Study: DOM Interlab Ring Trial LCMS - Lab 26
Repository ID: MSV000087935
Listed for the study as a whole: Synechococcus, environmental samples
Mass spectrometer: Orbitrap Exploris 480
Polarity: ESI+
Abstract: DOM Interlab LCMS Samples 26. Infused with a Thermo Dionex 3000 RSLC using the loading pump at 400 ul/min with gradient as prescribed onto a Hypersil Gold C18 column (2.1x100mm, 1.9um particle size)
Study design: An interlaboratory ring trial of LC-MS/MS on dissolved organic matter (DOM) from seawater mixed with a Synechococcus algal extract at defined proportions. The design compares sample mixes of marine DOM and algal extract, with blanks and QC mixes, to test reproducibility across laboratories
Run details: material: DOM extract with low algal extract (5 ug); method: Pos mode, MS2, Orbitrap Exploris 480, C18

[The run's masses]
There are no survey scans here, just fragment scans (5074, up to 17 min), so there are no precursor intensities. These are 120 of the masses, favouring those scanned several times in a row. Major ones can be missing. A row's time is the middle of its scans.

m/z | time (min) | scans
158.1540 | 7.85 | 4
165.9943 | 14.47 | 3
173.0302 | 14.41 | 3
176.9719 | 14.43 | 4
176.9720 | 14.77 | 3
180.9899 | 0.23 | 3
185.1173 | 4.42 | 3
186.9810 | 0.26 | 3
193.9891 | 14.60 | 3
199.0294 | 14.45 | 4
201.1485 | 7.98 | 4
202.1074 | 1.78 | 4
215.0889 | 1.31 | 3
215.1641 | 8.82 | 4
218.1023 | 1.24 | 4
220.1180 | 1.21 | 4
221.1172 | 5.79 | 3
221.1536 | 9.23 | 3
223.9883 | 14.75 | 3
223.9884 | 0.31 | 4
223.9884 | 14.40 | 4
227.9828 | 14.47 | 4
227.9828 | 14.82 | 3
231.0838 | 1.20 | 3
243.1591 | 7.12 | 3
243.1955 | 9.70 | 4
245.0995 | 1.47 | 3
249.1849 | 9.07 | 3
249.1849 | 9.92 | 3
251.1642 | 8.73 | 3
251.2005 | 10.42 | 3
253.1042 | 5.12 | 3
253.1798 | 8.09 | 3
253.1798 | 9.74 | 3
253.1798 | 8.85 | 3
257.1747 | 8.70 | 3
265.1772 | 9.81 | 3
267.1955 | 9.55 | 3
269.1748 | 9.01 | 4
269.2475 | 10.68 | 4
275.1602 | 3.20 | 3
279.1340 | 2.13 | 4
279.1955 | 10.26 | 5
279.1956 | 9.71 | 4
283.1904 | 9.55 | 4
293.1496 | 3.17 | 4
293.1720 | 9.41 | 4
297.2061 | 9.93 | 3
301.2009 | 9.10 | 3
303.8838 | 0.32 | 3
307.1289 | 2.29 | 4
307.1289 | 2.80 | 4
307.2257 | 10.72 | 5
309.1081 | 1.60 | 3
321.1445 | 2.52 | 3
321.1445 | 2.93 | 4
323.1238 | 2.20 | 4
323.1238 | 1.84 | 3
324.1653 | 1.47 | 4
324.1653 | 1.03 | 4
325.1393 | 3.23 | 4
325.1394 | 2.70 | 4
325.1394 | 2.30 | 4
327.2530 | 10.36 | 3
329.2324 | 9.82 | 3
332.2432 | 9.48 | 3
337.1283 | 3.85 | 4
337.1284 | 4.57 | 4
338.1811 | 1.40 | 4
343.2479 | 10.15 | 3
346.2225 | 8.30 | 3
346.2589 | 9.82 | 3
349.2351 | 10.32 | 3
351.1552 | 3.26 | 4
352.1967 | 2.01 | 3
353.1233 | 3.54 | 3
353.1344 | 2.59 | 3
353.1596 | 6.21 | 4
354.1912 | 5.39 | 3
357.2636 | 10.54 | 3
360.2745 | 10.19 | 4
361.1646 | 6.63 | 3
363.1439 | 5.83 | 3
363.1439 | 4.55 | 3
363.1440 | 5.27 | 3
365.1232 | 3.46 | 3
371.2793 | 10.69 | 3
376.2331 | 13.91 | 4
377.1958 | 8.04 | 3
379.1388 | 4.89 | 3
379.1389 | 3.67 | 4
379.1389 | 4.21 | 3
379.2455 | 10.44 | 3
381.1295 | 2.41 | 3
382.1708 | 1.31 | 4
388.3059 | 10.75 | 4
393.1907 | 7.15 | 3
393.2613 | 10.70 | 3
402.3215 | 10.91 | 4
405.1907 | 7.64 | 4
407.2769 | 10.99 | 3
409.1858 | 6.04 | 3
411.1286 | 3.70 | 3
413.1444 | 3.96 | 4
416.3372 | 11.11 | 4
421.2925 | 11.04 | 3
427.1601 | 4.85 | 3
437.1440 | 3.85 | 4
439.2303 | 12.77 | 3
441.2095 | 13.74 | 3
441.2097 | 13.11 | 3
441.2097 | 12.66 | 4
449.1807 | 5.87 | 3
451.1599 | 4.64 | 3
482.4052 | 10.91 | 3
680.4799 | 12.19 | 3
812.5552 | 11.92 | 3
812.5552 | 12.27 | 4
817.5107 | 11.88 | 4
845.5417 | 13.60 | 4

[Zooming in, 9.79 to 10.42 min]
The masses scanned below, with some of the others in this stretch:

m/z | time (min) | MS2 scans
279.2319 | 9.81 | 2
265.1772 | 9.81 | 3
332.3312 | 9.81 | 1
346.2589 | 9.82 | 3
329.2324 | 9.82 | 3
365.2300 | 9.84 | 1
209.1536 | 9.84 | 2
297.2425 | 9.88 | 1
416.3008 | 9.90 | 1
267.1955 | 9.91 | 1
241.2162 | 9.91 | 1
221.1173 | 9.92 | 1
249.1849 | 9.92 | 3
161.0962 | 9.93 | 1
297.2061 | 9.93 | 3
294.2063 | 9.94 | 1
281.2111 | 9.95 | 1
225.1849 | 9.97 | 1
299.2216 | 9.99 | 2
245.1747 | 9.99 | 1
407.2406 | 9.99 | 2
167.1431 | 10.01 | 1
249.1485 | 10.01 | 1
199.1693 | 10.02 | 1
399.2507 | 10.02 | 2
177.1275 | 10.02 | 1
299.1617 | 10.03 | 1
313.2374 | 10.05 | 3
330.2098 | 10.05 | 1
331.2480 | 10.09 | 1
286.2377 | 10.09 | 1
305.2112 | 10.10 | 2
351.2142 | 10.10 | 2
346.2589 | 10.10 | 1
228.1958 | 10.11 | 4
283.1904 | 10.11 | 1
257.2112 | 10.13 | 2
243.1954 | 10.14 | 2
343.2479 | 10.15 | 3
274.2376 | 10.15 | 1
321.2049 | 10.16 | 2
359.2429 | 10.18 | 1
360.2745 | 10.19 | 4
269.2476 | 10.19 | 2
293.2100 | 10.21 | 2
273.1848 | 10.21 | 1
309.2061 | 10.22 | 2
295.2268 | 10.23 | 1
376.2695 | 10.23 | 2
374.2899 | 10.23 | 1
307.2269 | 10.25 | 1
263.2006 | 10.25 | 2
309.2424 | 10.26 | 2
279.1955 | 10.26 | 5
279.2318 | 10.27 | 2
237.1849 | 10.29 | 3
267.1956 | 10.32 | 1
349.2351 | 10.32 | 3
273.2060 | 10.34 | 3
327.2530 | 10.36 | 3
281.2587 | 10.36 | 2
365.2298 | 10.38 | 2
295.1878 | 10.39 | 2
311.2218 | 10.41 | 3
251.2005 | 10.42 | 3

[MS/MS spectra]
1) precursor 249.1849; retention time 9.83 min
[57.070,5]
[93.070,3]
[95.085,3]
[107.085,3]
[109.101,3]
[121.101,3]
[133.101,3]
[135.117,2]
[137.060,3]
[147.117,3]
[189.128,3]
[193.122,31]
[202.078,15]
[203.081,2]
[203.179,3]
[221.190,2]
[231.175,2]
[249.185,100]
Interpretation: C16H25O2+; most likely C16H24O2 as [M+H]+. No structure assigned.
Annotated peaks: 57.070 = C4H9+; 93.070 = C7H9+; 95.085 = C7H11+; 107.085 = C8H11+; 109.101 = C8H13+; 121.101 = C9H13+; 133.101 = C10H13+; 135.117 = C10H15+; 137.060 = C8H9O2+; 147.117 = C11H15+; 189.128 = C13H17O+ (loss of C3H8O); 193.122 = C12H17O2+ (loss of C4H8); 203.179 = C15H23+ (loss of CH2O2); 221.190 = C15H25O+ (loss of CO); 231.175 = C16H23O+ (loss of H2O); 249.185 = precursor

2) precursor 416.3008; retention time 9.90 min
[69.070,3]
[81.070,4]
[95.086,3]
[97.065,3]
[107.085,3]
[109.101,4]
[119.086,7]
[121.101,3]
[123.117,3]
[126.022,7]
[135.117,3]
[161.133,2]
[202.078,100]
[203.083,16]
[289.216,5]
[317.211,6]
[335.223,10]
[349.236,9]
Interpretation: Ion formula probably C22H42NO6+. The call may need more than this one scan.

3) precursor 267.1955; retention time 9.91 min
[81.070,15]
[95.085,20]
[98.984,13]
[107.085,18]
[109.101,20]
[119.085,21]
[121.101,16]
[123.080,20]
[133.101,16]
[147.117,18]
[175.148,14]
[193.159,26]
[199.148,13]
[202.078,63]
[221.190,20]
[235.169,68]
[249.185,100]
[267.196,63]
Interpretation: Composition C16H27O3+; not identified further.
Annotated peaks: 81.070 = C6H9+; 95.085 = C7H11+; 107.085 = C8H11+; 109.101 = C8H13+; 119.085 = C9H11+; 121.101 = C9H13+; 133.101 = C10H13+; 147.117 = C11H15+; 175.148 = C13H19+ (loss of C3H8O3); 193.159 = C13H21O+ (loss of C3H6O2); 199.148 = C15H19+; 221.190 = C15H25O+ (loss of CH2O2); 235.169 = C15H23O2+ (loss of CH4O); 249.185 = C16H25O2+ (loss of H2O); 267.196 = precursor

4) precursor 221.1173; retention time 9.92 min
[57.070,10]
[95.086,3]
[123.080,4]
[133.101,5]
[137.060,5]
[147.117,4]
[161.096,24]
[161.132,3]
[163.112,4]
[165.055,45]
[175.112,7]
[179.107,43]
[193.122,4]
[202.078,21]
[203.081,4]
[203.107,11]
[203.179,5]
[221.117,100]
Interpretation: Composition C13H17O3+; not identified further.
Annotated peaks: 57.070 = C4H9+; 95.086 = C7H11+; 133.101 = C10H13+ (loss of C3H4O3); 137.060 = C8H9O2+ (loss of C5H8O); 147.117 = C11H15+ (loss of C2H2O3); 161.096 = C11H13O+ (loss of C2H4O2); 163.112 = C11H15O+ (loss of C2H2O2); 165.055 = C9H9O3+ (loss of C4H8); 175.112 = C12H15O+ (loss of CH2O2); 179.107 = C11H15O2+ (loss of C2H2O); 193.122 = C12H17O2+ (loss of CO); 203.107 = C13H15O2+ (loss of H2O); 221.117 = precursor

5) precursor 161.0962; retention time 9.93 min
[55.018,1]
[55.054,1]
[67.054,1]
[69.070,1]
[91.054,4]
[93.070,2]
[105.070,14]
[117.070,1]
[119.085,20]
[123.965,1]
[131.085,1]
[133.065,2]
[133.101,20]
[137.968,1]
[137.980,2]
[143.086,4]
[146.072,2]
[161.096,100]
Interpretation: Composition C11H13O+; not identified further.
Annotated peaks: 55.018 = C3H3O+; 55.054 = C4H7+; 67.054 = C5H7+ (loss of C6H6O); 69.070 = C5H9+ (loss of C6H4O); 91.054 = C7H7+ (loss of C4H6O); 93.070 = C7H9+ (loss of C4H4O); 105.070 = C8H9+ (loss of C3H4O); 117.070 = C9H9+ (loss of C2H4O); 119.085 = C9H11+ (loss of C2H2O); 131.085 = C10H11+ (loss of CH2O); 133.065 = C9H9O+ (loss of C2H4); 133.101 = C10H13+ (loss of CO); 143.086 = C11H11+ (loss of H2O); 161.096 = precursor

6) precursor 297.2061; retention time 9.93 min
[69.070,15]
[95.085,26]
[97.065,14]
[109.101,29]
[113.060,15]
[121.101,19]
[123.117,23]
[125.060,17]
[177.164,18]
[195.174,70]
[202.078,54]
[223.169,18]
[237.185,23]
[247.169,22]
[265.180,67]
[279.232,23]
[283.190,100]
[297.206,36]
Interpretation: Ion formula probably C17H29O4+.
Annotated peaks: 69.070 = C5H9+; 95.085 = C7H11+; 97.065 = C6H9O+; 109.101 = C8H13+; 113.060 = C6H9O2+; 121.101 = C9H13+; 123.117 = C9H15+; 125.060 = C7H9O2+; 177.164 = C13H21+; 195.174 = C13H23O+; 223.169 = C14H23O2+ (loss of C3H6O2); 237.185 = C15H25O2+ (loss of C2H4O2); 247.169 = C16H23O2+; 265.180 = C16H25O3+ (loss of CH4O); 283.190 = C16H27O4+ (loss of CH2); 297.206 = precursor

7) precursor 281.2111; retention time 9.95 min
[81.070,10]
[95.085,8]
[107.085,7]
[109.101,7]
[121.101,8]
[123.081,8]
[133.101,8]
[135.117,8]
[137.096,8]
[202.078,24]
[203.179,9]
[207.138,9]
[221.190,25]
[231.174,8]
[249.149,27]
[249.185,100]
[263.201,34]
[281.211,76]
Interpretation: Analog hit: Methyl jasmonate | CCC=CCC1C(=O)CCC1CC(=O)OC | [M+H]+ | delta +56.0626 | +C4H8. Ion C17H29O3+, neutral C17H28O3. The link is tentative.
Annotated peaks: 81.070 = C6H9+; 95.085 = C7H11+; 107.085 = C8H11+; 109.101 = C8H13+; 121.101 = C9H13+; 133.101 = C10H13+; 135.117 = C10H15+; 203.179 = C15H23+ (loss of C2H6O3); 207.138 = C13H19O2+ (loss of C4H10O); 221.190 = C15H25O+ (loss of C2H4O2); 231.174 = C16H23O+; 249.185 = C16H25O2+ (loss of CH4O); 263.201 = C17H27O2+ (loss of H2O); 281.211 = precursor

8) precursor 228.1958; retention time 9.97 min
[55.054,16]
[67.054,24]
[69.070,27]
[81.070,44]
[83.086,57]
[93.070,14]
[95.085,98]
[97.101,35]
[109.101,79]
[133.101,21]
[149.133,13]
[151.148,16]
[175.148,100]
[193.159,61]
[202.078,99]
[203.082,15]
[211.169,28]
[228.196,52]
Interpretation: Composition C13H26NO2+; not identified further.
Annotated peaks: 55.054 = C4H7+; 67.054 = C5H7+; 69.070 = C5H9+; 81.070 = C6H9+; 83.086 = C6H11+; 93.070 = C7H9+; 95.085 = C7H11+; 97.101 = C7H13+; 109.101 = C8H13+; 133.101 = C10H13+; 149.133 = C11H17+; 151.148 = C11H19+ (loss of C2H7NO2); 175.148 = C13H19+ (loss of 2 H2O + NH3); 193.159 = C13H21O+ (loss of H2O + NH3); 211.169 = C13H23O2+ (loss of NH3); 228.196 = precursor

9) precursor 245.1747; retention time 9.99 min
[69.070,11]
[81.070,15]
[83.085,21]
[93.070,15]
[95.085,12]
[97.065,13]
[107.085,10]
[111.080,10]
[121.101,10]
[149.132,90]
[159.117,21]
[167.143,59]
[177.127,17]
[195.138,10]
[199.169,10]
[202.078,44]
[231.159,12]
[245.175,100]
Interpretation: C13H25O4+; most likely C13H24O4 as [M+H]+. No structure assigned.
Annotated peaks: 69.070 = C5H9+; 81.070 = C6H9+; 83.085 = C6H11+; 93.070 = C7H9+; 95.085 = C7H11+; 97.065 = C6H9O+; 107.085 = C8H11+; 111.080 = C7H11O+; 121.101 = C9H13+; 149.132 = C11H17+; 159.117 = C12H15+; 167.143 = C11H19O+ (loss of C2H6O3); 177.127 = C12H17O+; 195.138 = C12H19O2+; 199.169 = C12H23O2+ (loss of CH2O2); 231.159 = C12H23O4+ (loss of CH2); 245.175 = precursor
Chance of each structure for C13H24O4 [M+H]+: 12-methoxy-12-oxododecanoic acid, COC(=O)CCCCCCCCCCC(=O)O (0.08); Brassylic acid, O=C(O)CCCCCCCCCCCC(=O)O (0.03); something else (0.89)

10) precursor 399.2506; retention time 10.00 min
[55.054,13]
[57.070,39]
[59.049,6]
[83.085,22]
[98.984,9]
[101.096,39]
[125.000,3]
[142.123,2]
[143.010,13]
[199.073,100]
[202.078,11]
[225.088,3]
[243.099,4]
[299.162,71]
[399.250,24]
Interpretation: C18H39O7P, seen as [M+H]+; assigned to Tri(butoxyethyl)phosphate, CCCCOCCOP(=O)(OCCOCCCC)OCCOCCCC. Likely class: Organic phosphoric acids and derivatives.
Annotated peaks: 55.054 = C4H7+; 57.070 = C4H9+ from *CCCC; 59.049 = C3H7O+; 83.085 = C6H11+; 98.984 = H4O4P+; 101.096 = C6H13O+ from *CCOCCCC; 143.010 = C2H8O5P+; 199.073 = C6H16O5P+; 243.099 = C8H20O6P+; 299.162 = C12H28O6P+ from *OP(=O)(OCCOCCCC)OCCOCCCC; 399.250 = precursor
Chance of each structure for C18H39O7P [M+H]+: Tri(butoxyethyl)phosphate, CCCCOCCOP(=O)(OCCOCCCC)OCCOCCCC (0.97); something else (0.03)

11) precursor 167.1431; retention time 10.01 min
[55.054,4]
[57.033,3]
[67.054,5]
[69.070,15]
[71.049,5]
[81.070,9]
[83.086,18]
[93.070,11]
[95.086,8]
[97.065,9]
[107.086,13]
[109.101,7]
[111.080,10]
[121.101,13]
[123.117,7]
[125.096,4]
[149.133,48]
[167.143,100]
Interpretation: Composition C11H19O+; not identified further.
Annotated peaks: 55.054 = C4H7+; 57.033 = C3H5O+; 67.054 = C5H7+; 69.070 = C5H9+ (loss of C6H10O); 71.049 = C4H7O+ (loss of C7H12); 81.070 = C6H9+ (loss of C5H10O); 83.086 = C6H11+ (loss of C5H8O); 93.070 = C7H9+ (loss of C4H10O); 95.086 = C7H11+ (loss of C4H8O); 97.065 = C6H9O+ (loss of C5H10); 107.086 = C8H11+ (loss of C3H8O); 109.101 = C8H13+ (loss of C3H6O); 111.080 = C7H11O+ (loss of C4H8); 121.101 = C9H13+ (loss of C2H6O); 123.117 = C9H15+ (loss of C2H4O); 125.096 = C8H13O+ (loss of C3H6); 149.133 = C11H17+ (loss of H2O); 167.143 = precursor

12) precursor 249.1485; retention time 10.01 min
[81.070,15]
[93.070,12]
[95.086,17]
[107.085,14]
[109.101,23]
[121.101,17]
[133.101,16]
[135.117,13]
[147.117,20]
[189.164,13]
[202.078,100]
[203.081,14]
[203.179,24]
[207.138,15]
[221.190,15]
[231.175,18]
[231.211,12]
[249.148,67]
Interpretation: Composition C15H21O3+; not identified further.
Annotated peaks: 81.070 = C6H9+; 93.070 = C7H9+; 95.086 = C7H11+; 107.085 = C8H11+; 109.101 = C8H13+; 121.101 = C9H13+; 133.101 = C10H13+; 135.117 = C10H15+; 147.117 = C11H15+; 207.138 = C13H19O2+ (loss of C2H2O); 249.148 = precursor

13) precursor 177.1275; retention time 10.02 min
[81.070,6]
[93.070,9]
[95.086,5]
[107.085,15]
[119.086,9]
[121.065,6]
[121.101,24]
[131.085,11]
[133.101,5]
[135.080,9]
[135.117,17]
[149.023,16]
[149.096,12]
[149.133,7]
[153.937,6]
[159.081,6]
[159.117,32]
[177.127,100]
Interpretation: Composition C12H17O+; not identified further.
Annotated peaks: 81.070 = C6H9+ (loss of C6H8O); 93.070 = C7H9+ (loss of C5H8O); 95.086 = C7H11+ (loss of C5H6O); 107.085 = C8H11+ (loss of C4H6O); 119.086 = C9H11+ (loss of C3H6O); 121.065 = C8H9O+ (loss of C4H8); 121.101 = C9H13+ (loss of C3H4O); 131.085 = C10H11+ (loss of C2H6O); 133.101 = C10H13+ (loss of C2H4O); 135.080 = C9H11O+ (loss of C3H6); 135.117 = C10H15+ (loss of C2H2O); 149.096 = C10H13O+ (loss of C2H4); 149.133 = C11H17+ (loss of CO); 159.117 = C12H15+ (loss of H2O); 177.127 = precursor

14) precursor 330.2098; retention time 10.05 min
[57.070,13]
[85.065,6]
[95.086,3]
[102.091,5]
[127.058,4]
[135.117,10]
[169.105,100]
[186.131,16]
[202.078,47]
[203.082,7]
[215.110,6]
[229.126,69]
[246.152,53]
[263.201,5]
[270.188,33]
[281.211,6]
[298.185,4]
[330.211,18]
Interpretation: C17H32NO3S+; most likely C17H31NO3S as [M+H]+. No structure assigned. Likely class: Carboxylic acids and derivatives.
Annotated peaks: 57.070 = C4H9+; 85.065 = C5H9O+; 102.091 = C5H12NO+; 127.058 = C7H11S+; 135.117 = C10H15+; 169.105 = C10H17S+; 186.131 = C10H20NS+; 215.110 = C11H19O2S+; 229.126 = C12H21O2S+; 246.152 = C12H24NO2S+ (loss of C5H8O); 263.201 = C17H27O2+; 270.188 = C15H28NOS+ (loss of C2H4O2); 281.211 = C17H29O3+ (loss of H3NS); 330.211 = precursor

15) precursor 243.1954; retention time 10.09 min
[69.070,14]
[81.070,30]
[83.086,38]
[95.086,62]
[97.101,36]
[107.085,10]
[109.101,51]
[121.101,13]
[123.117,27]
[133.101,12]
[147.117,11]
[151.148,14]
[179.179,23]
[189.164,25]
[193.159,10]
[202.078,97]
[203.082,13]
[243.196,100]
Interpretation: C14H27O3+; most likely C14H26O3 as [M+H]+. No structure assigned.
Annotated peaks: 69.070 = C5H9+; 81.070 = C6H9+; 83.086 = C6H11+; 95.086 = C7H11+; 97.101 = C7H13+; 107.085 = C8H11+; 109.101 = C8H13+; 121.101 = C9H13+; 123.117 = C9H15+; 133.101 = C10H13+; 147.117 = C11H15+; 151.148 = C11H19+ (loss of C3H8O3); 179.179 = C13H23+ (loss of CH2O2 + H2O); 189.164 = C14H21+ (loss of 3 H2O); 193.159 = C13H21O+; 243.196 = precursor

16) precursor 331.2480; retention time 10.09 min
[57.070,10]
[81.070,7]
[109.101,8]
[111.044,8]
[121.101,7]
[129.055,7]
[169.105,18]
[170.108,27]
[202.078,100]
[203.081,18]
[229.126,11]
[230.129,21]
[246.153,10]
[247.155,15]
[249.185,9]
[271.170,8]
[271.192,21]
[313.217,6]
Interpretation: Composition C18H35O5+; not identified further. This ion alone may not settle the call.

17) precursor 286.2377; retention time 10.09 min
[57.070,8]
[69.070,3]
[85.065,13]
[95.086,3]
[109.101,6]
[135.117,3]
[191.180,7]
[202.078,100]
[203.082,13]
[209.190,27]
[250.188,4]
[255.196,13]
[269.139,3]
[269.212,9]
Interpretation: Ion formula probably C16H32NO3+. Much of the strong signal is not assigned to this ion.

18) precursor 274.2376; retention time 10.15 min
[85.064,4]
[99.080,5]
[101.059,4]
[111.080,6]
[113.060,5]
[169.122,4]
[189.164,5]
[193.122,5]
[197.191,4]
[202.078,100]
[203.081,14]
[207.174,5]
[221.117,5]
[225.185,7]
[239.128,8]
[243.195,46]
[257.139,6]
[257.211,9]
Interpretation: Ion formula probably C15H32NO3+.

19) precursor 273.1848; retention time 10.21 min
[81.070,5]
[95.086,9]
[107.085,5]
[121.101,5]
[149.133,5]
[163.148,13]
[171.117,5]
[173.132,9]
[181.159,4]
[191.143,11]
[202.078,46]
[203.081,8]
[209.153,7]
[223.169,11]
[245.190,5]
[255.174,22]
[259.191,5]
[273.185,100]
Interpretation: C18H25O2+; most likely C18H24O2 as [M+H]+. No structure assigned.
Annotated peaks: 81.070 = C6H9+; 95.086 = C7H11+; 107.085 = C8H11+; 121.101 = C9H13+; 149.133 = C11H17+; 163.148 = C12H19+; 171.117 = C13H15+; 173.132 = C13H17+; 181.159 = C12H21O+ (loss of C6H4O); 191.143 = C13H19O+ (loss of C5H6O); 209.153 = C13H21O2+ (loss of C5H4); 223.169 = C14H23O2+ (loss of C4H2); 245.190 = C17H25O+ (loss of CO); 255.174 = C18H23O+ (loss of H2O); 273.185 = precursor

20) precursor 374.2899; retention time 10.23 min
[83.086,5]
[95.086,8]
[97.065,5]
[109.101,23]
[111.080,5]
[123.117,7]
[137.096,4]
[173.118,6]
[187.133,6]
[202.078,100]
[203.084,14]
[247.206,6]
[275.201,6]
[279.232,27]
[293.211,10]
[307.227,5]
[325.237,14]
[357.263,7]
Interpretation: C20H40NO5+; most likely C20H36O5 as [M+NH4]+. No structure assigned.

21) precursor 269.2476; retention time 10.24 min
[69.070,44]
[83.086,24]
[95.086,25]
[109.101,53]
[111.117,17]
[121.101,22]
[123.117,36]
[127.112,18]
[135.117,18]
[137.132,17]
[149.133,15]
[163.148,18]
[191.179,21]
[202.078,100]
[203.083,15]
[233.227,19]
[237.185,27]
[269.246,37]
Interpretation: C17H33O2+; most likely C17H32O2 as [M+H]+. No structure assigned.
Annotated peaks: 69.070 = C5H9+; 83.086 = C6H11+; 95.086 = C7H11+; 109.101 = C8H13+; 111.117 = C8H15+; 121.101 = C9H13+; 123.117 = C9H15+; 127.112 = C8H15O+; 135.117 = C10H15+; 137.132 = C10H17+; 191.179 = C14H23+; 233.227 = C17H29+ (loss of 2 H2O); 269.246 = precursor

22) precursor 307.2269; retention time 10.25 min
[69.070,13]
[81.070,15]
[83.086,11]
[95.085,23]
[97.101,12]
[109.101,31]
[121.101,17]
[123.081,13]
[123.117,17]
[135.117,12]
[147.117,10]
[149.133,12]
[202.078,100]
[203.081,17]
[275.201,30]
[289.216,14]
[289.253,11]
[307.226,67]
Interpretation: Composition C19H31O3+; not identified further.
Annotated peaks: 69.070 = C5H9+; 81.070 = C6H9+; 83.086 = C6H11+; 95.085 = C7H11+; 97.101 = C7H13+; 109.101 = C8H13+; 121.101 = C9H13+; 123.117 = C9H15+; 135.117 = C10H15+; 147.117 = C11H15+; 149.133 = C11H17+; 275.201 = C18H27O2+ (loss of CH4O); 289.216 = C19H29O2+ (loss of H2O); 307.226 = precursor

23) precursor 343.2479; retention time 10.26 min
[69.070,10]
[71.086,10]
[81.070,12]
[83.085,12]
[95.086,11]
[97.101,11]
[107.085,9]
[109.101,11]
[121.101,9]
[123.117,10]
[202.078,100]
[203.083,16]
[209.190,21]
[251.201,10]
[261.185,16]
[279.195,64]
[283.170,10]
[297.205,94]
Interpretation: C19H35O5+; most likely C19H34O5 as [M+H]+. No structure assigned.
Annotated peaks: 69.070 = C5H9+; 71.086 = C5H11+; 81.070 = C6H9+; 83.085 = C6H11+; 95.086 = C7H11+; 97.101 = C7H13+; 107.085 = C8H11+; 109.101 = C8H13+; 121.101 = C9H13+; 123.117 = C9H15+; 209.190 = C14H25O+; 251.201 = C16H27O2+ (loss of C3H8O3); 261.185 = C17H25O2+; 279.195 = C17H27O3+; 297.205 = C17H29O4+ (loss of C2H6O)

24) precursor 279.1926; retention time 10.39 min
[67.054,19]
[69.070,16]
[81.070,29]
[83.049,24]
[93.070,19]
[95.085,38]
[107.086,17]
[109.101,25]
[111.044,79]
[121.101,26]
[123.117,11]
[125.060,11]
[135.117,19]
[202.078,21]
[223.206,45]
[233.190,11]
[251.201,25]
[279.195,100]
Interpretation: Ion formula probably C17H27O3+.
Annotated peaks: 67.054 = C5H7+; 69.070 = C5H9+; 81.070 = C6H9+; 83.049 = C5H7O+; 93.070 = C7H9+; 95.085 = C7H11+; 107.086 = C8H11+; 109.101 = C8H13+; 111.044 = C6H7O2+; 121.101 = C9H13+; 123.117 = C9H15+; 125.060 = C7H9O2+; 135.117 = C10H15+; 223.206 = C15H27O+ (loss of C2O2); 233.190 = C16H25O+ (loss of CH2O2); 251.201 = C16H27O2+ (loss of CO); 279.195 = precursor

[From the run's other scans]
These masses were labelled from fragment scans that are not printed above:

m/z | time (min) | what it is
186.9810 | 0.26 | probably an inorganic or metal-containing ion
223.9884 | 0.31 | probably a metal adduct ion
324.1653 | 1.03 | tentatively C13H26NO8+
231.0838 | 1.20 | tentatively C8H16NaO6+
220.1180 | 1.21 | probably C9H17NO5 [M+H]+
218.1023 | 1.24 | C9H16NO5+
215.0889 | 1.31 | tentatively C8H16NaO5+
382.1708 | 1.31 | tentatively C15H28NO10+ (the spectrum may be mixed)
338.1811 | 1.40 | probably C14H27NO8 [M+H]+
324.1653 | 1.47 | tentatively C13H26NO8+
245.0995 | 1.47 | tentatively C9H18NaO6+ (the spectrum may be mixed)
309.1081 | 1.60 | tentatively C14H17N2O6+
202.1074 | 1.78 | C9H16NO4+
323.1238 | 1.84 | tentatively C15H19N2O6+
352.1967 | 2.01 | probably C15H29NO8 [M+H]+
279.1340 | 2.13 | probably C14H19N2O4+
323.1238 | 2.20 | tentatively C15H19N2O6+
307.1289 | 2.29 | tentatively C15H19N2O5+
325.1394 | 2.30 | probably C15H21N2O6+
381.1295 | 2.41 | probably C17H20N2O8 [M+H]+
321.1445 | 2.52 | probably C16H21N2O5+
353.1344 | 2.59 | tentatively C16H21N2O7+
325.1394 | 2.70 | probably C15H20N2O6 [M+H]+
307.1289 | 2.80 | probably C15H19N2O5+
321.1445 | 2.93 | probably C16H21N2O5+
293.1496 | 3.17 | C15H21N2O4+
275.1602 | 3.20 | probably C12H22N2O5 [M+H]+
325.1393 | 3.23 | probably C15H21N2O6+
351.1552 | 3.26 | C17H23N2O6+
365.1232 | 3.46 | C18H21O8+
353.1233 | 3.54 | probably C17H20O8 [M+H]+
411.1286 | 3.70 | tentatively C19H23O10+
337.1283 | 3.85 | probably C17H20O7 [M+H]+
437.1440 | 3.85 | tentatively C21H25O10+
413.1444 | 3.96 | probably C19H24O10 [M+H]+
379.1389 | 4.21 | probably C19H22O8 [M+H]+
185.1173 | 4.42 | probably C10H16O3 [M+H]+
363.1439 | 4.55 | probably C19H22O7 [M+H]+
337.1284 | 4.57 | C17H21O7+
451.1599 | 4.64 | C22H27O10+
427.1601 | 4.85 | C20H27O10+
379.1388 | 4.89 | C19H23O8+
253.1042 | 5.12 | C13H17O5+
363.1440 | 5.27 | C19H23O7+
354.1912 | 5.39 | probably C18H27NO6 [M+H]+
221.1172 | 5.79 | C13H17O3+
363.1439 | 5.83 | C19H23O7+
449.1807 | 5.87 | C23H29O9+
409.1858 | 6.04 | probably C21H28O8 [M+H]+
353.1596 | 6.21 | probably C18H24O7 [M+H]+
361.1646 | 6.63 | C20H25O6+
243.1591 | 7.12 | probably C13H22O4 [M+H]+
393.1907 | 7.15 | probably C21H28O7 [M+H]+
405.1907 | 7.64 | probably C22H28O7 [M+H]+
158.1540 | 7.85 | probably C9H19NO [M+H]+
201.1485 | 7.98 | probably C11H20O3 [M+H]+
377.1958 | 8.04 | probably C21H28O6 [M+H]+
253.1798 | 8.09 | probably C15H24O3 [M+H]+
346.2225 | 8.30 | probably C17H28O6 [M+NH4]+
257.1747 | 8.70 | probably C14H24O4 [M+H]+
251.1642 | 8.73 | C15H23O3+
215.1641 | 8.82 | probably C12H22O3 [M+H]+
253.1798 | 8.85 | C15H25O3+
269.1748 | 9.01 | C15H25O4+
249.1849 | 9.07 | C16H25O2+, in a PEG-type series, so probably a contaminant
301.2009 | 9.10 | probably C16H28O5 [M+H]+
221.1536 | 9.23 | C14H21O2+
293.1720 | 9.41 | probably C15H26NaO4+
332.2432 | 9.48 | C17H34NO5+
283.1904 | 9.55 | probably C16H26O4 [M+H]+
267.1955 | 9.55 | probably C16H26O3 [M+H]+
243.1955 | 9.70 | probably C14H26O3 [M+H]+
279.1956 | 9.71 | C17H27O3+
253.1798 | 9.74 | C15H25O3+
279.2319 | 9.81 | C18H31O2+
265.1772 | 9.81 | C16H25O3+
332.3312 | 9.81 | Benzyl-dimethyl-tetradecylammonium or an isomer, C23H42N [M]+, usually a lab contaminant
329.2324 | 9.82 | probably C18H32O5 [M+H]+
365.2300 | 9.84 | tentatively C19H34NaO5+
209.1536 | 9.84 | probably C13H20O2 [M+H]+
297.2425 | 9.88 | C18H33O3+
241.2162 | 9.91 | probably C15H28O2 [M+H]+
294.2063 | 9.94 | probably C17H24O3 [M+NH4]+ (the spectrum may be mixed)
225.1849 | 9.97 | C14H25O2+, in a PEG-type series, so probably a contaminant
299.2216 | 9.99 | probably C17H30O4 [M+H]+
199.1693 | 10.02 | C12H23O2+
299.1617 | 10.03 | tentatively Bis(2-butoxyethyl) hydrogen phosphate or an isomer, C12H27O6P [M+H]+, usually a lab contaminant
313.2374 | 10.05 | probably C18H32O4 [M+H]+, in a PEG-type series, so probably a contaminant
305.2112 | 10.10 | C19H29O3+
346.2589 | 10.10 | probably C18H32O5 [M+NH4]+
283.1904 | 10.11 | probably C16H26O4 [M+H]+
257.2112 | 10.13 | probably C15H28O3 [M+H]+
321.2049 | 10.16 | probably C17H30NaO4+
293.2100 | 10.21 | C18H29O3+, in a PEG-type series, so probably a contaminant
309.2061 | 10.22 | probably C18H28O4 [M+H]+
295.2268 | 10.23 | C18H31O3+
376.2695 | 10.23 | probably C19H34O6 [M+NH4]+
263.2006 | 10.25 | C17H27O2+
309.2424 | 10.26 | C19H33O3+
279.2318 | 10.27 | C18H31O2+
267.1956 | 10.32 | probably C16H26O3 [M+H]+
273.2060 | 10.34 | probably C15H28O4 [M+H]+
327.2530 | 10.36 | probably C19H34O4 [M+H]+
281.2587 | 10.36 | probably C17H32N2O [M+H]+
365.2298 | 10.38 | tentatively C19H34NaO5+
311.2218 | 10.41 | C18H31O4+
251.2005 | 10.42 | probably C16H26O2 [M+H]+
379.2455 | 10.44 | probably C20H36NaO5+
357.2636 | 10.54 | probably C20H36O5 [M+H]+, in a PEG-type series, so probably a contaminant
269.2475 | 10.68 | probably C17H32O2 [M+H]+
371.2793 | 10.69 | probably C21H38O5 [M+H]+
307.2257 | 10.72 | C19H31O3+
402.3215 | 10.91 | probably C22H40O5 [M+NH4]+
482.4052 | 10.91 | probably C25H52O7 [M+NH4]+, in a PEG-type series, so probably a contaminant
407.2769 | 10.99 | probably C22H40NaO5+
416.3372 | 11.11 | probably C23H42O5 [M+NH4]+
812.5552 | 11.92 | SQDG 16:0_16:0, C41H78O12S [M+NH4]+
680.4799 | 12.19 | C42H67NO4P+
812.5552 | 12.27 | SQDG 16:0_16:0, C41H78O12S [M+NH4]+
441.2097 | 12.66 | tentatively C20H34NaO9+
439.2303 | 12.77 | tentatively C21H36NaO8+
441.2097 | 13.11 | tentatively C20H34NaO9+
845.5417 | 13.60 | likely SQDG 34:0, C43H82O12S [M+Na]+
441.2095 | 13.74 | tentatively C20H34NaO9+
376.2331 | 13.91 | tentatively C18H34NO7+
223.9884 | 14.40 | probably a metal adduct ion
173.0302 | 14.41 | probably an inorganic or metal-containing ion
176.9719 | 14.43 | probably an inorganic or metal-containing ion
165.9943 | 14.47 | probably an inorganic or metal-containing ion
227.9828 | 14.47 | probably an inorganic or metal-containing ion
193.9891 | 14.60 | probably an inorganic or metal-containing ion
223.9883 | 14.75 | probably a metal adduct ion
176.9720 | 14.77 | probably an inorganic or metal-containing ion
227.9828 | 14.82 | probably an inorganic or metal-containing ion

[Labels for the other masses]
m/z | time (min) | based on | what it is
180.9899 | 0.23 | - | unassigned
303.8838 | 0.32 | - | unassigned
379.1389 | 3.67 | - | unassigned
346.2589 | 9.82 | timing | probably [M+NH4]+ of the molecule that gives 329.2324 (C18H32O5)
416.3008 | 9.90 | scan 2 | tentatively C22H42NO6+
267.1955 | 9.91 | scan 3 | C16H27O3+
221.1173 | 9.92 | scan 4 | C13H17O3+
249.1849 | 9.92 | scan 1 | probably C16H24O2 [M+H]+, in a PEG-type series, so probably a contaminant
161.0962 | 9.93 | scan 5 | C11H13O+
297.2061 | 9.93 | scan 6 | tentatively C17H29O4+
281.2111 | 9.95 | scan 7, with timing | probably [M+H-H2O]+ of the molecule that gives 299.2216 (C17H30O4)
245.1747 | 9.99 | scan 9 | probably C13H24O4 [M+H]+
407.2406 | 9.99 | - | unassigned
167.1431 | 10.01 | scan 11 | C11H19O+
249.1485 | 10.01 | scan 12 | C15H21O3+
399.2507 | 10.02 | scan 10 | Tri(butoxyethyl)phosphate, C18H39O7P [M+H]+, usually a lab contaminant
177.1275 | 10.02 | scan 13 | C12H17O+
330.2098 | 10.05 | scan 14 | probably C17H31NO3S [M+H]+
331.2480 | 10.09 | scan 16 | probably C18H35O5+
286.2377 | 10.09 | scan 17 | tentatively C16H32NO3+ (the spectrum may be mixed)
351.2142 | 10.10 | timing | probably [M+Na]+ of the molecule that gives 346.2589 (C18H32O5)
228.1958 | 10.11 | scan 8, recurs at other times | C13H26NO2+ (perhaps background, or a peak's tail)
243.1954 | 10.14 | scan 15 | probably C14H26O3 [M+H]+
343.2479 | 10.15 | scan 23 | probably C19H34O5 [M+H]+
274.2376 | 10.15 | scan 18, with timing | probably [M+NH4]+ of the molecule that gives 257.2112 (C15H28O3)
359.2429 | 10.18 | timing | probably [M+H]+ of the molecule that gives 376.2695 (C19H34O6)
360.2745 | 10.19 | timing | probably [M+NH4]+ of the molecule that gives 343.2479 (C19H34O5)
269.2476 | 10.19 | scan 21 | probably C17H32O2 [M+H]+
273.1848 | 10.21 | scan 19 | probably C18H24O2 [M+H]+
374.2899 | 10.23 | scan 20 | probably C20H36O5 [M+NH4]+
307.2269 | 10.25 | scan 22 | C19H31O3+
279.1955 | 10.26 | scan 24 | tentatively C17H27O3+
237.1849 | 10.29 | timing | probably [M+H-2H2O]+ of the molecule that gives 273.2060 (C15H28O4)
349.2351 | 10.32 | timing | probably [M+Na]+ of the molecule that gives 327.2530 (C19H34O4)
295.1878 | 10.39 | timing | probably [M+Na]+ of the molecule that gives 273.2060 (C15H28O4)
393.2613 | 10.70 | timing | probably [M+Na]+ of the molecule that gives 371.2793 (C21H38O5)
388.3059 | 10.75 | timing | probably [M+NH4]+ of the molecule that gives 371.2793 (C21H38O5)
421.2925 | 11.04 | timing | probably [M+Na]+ of the molecule that gives 416.3372 (C23H42O5)
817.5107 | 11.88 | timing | probably [M+Na]+ of the molecule that gives 812.5552 (SQDG 16:0_16:0)
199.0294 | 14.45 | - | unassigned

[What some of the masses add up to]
- At 9.82 min, 2 masses probably come from one molecule, C18H32O5: 329.2324 [M+H]+ and 346.2589 [M+NH4]+.
- At 9.99 min, 2 masses probably come from one molecule, C17H30O4: 299.2216 [M+H]+ and 281.2111 [M+H-H2O]+.
- At 10.10 min, 2 masses probably come from one molecule, C18H32O5: 346.2589 [M+NH4]+ and 351.2142 [M+Na]+.
- At 10.13 min, 2 masses probably come from one molecule, C15H28O3: 257.2112 [M+H]+ and 274.2376 [M+NH4]+.
- At 10.15 min, 2 masses probably come from one molecule, C19H34O5: 343.2479 [M+H]+ and 360.2745 [M+NH4]+.
- At 10.23 min, 2 masses probably come from one molecule, C19H34O6: 376.2695 [M+NH4]+ and 359.2429 [M+H]+.
- At 10.34 min, 3 masses probably come from one molecule, C15H28O4: 273.2060 [M+H]+, 295.1878 [M+Na]+ and 237.1849 [M+H-2H2O]+.
- At 10.36 min, 2 masses probably come from one molecule, C19H34O4: 327.2530 [M+H]+ and 349.2351 [M+Na]+.
- At 10.69 min, 3 masses probably come from one molecule, C21H38O5: 371.2793 [M+H]+, 393.2613 [M+Na]+ and 388.3059 [M+NH4]+.
- At 11.11 min, 2 masses probably come from one molecule, C23H42O5: 416.3372 [M+NH4]+ and 421.2925 [M+Na]+.
- At 11.92 min, 2 masses probably come from one molecule, SQDG 16:0_16:0 (C41H78O12S): 812.5552 [M+NH4]+ and 817.5107 [M+Na]+.